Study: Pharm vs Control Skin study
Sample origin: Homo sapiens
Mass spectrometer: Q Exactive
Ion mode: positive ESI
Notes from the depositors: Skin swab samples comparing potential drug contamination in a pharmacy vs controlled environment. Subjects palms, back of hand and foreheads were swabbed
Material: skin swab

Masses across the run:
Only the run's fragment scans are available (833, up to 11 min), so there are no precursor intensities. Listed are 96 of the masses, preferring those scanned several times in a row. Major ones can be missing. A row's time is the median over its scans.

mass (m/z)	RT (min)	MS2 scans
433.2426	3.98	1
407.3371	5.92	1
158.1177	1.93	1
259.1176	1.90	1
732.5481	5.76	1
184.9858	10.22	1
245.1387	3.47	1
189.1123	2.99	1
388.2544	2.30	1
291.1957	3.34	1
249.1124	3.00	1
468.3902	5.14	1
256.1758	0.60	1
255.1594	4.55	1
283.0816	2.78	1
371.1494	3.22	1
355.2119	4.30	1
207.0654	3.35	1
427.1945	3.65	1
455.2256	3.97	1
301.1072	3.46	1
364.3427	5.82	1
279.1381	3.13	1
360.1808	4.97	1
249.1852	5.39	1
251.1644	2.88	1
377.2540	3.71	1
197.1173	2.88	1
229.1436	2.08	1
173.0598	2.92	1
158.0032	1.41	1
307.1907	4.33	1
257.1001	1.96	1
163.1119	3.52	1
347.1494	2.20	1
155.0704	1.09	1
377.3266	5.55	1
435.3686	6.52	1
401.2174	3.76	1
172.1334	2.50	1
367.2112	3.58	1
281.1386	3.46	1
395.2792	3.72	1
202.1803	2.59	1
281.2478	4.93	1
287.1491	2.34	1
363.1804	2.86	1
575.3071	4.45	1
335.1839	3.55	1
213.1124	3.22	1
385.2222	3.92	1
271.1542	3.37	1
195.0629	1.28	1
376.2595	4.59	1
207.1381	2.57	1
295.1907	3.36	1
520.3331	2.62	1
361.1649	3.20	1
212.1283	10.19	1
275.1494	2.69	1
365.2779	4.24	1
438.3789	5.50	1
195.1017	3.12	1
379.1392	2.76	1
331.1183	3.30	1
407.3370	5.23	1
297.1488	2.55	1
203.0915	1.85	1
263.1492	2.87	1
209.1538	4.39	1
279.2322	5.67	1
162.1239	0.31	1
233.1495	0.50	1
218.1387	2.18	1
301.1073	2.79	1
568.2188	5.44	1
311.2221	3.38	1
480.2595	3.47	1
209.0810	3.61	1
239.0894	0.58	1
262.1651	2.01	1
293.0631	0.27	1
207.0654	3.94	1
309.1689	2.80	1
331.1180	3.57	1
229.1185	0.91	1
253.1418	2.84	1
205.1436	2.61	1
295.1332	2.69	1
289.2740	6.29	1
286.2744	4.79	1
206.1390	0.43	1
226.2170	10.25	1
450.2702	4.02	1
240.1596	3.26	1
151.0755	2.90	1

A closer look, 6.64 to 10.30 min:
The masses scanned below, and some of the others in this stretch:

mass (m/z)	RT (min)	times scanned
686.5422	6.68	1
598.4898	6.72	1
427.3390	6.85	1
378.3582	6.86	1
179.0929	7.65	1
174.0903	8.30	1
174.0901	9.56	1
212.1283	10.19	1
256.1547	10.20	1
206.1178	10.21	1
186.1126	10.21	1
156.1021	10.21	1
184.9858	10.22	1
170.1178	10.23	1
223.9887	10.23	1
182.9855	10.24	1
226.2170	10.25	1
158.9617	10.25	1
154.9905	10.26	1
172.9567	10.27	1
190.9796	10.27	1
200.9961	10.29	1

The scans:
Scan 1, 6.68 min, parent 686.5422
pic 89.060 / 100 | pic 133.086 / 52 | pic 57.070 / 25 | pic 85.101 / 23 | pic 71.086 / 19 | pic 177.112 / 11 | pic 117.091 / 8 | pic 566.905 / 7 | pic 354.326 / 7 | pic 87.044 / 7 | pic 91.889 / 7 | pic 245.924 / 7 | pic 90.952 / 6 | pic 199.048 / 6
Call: Tentatively CCCCCCCCCCCCCCCOCCOCCOCCOCCOCCOCCOCCOCCOCCOCCO or a related isomer (C35H72O11, [M+NH4]+). Class: Organooxygen compounds.
Chance of each structure for C35H72O11 [M+NH4]+: CCCCCCCCCCCCCCCOCCOCCOCCOCCOCCOCCOCCOCCOCCOCCO: 40%; something else: 60%
Peak assignments: 57.070 C4H9+; 71.086 C5H11+; 85.101 C6H13+; 87.044 C4H7O2+; 89.060 C4H9O2+; 117.091 C6H13O2+; 133.086 C6H13O3+; 177.112 C8H17O4+

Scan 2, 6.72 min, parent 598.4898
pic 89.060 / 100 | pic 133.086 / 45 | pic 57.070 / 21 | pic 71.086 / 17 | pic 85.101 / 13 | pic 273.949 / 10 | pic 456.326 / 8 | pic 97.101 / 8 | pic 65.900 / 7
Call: Tentatively CCCCCCCCCCCCCCCOCCOCCOCCOCCOCCOCCOCCOCCO or a related isomer (C31H64O9, [M+NH4]+). Class: Organooxygen compounds.
Peak assignments: 57.070 C4H9+; 71.086 C5H11+; 85.101 C6H13+; 97.101 C7H13+

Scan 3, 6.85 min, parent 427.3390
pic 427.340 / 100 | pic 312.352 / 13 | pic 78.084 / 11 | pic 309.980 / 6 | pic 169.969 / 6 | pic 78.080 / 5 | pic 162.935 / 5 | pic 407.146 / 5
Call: The ion is C23H48NaO5+. Another ion of the same compound would help confirm this.

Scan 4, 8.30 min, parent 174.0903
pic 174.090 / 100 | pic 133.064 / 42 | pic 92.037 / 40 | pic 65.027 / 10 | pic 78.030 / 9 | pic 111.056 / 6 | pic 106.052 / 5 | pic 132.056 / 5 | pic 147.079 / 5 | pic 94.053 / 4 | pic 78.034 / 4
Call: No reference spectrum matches. No formula scored well. Precursor loses HCN to 147.079. Low-mass fragments fit 132.056 C7H6N3+, 78.034 C5H4N+.

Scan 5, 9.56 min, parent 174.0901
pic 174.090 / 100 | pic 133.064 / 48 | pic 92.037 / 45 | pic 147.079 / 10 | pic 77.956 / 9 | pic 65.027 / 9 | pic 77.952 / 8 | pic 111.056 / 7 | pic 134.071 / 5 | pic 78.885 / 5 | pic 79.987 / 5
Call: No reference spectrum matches. No formula scored well. Precursor loses HCN to 147.079. Low-mass fragments fit 134.071 C7H8N3+.

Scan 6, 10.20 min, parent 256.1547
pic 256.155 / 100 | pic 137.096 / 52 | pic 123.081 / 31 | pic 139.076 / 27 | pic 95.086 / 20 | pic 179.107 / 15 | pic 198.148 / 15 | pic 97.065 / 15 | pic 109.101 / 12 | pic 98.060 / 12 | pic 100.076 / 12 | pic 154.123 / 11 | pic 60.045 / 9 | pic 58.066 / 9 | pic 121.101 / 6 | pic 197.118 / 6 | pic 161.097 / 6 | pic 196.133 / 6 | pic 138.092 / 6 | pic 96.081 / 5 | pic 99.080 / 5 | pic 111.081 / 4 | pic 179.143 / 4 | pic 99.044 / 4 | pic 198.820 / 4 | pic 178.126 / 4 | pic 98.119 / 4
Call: Best ion formula, uncertain: C13H22NO4+.
Peak assignments: 58.066 C3H8N+; 60.045 C2H6NO+; 95.086 C7H11+; 96.081 C6H10N+; 97.065 C6H9O+; 98.060 C5H8NO+; 99.044 C5H7O2+; 99.080 C6H11O+; 100.076 C5H10NO+; 109.101 C8H13+; 111.081 C7H11O+; 121.101 C9H13+; 123.081 C8H11O+; 137.096 C9H13O+; 138.092 C8H12NO+; 139.076 C8H11O2+; 154.123 C9H16NO+; 161.097 C11H13O+; 179.107 C11H15O2+; 179.143 C12H19O+; 196.133 C11H18NO2+; 197.118 C11H17O3+; 198.148 C11H20NO2+; 256.155 precursor

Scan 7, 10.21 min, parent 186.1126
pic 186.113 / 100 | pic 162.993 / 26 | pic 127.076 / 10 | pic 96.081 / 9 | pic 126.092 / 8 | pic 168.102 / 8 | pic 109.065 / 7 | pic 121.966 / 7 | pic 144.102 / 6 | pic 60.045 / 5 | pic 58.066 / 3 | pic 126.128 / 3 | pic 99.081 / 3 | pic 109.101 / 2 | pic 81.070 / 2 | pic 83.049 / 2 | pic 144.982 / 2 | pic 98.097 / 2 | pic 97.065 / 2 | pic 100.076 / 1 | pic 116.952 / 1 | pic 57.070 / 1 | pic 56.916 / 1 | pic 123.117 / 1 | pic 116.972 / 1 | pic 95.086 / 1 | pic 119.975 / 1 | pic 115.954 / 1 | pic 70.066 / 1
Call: The ion is C9H16NO3+.
Peak assignments: 57.070 C4H9+; 58.066 C3H8N+; 60.045 C2H6NO+; 81.070 C6H9+; 83.049 C5H7O+; 95.086 C7H11+; 96.081 C6H10N+; 97.065 C6H9O+; 98.097 C6H12N+; 99.081 C6H11O+; 100.076 C5H10NO+; 109.065 C7H9O+; 109.101 C8H13+; 126.092 C7H12NO+; 127.076 C7H11O2+; 144.102 C7H14NO2+; 168.102 C9H14NO2+; 186.113 precursor

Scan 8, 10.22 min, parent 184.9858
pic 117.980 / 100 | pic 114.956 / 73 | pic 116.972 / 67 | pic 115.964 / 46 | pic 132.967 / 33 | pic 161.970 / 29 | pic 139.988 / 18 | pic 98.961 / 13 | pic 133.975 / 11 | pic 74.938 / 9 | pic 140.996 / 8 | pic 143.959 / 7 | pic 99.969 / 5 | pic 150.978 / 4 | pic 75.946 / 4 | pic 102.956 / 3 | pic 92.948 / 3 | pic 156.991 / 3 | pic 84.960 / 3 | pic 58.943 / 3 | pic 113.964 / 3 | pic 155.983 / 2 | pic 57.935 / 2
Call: Likely inorganic or metal-containing ion.

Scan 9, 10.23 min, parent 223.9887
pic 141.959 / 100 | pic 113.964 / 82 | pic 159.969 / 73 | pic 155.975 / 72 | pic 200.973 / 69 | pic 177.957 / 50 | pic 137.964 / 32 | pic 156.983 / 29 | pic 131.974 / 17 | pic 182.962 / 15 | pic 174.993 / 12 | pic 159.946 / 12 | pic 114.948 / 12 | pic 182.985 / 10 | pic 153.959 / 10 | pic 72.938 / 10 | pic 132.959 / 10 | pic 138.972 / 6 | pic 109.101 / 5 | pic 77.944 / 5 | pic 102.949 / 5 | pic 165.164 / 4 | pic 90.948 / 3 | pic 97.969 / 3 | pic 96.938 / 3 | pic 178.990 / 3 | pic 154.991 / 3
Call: Likely inorganic or metal-containing ion.

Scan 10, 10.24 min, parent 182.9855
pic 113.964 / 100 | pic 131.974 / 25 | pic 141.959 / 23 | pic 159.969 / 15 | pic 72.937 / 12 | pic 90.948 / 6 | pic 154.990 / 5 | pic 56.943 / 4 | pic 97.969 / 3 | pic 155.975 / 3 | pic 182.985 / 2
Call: Likely inorganic or metal-containing ion.

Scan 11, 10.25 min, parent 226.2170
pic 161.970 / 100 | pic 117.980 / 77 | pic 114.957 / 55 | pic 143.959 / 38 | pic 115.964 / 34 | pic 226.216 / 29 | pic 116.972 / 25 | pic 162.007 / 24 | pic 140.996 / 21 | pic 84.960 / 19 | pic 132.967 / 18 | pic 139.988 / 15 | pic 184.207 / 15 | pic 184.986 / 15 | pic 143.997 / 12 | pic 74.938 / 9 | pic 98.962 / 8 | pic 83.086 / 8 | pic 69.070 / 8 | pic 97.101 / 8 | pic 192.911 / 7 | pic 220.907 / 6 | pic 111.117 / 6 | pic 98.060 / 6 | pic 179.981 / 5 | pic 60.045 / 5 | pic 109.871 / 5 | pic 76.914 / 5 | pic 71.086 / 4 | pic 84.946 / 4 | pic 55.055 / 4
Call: Best ion formula, uncertain: C14H28NO+. The call may need more than this one scan. Much of the strong signal is not assigned to this ion.

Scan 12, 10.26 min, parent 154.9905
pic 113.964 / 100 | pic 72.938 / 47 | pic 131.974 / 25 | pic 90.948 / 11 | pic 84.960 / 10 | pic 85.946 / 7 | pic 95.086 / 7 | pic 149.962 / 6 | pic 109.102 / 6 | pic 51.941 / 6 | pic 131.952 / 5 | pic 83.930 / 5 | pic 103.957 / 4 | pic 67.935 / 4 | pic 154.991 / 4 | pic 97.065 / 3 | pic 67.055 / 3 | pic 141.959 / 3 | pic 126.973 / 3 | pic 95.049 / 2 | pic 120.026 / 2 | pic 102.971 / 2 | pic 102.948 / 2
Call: Likely inorganic or metal-containing ion.

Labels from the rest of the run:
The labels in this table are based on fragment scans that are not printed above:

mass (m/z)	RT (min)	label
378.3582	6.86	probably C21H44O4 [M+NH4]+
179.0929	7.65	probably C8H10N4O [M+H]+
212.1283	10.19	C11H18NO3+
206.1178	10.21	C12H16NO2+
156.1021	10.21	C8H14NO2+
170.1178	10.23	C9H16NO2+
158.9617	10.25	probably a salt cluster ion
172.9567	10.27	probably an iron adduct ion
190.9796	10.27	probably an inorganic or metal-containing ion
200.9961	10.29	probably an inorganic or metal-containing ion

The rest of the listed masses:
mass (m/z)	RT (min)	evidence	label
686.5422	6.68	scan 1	tentatively CCCCCCCCCCCCCCCOCCOCCOCCOCCOCCOCCOCCOCCOCCOCCO or an isomer, C35H72O11 [M+NH4]+, usually a lab contaminant
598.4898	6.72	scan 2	tentatively CCCCCCCCCCCCCCCOCCOCCOCCOCCOCCOCCOCCOCCO or an isomer, C31H64O9 [M+NH4]+, usually a lab contaminant
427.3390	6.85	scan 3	probably C23H48NaO5+
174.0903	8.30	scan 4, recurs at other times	no label (perhaps background, or a peak's tail)
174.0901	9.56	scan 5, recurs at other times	no label (perhaps background, or a peak's tail)
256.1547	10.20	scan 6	tentatively C13H22NO4+
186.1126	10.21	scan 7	C9H16NO3+
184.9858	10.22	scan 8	probably an inorganic or metal-containing ion
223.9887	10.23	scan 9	probably an inorganic or metal-containing ion
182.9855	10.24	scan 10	probably an inorganic or metal-containing ion
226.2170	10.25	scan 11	tentatively C14H28NO+ (the spectrum may be mixed)
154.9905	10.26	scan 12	probably an inorganic or metal-containing ion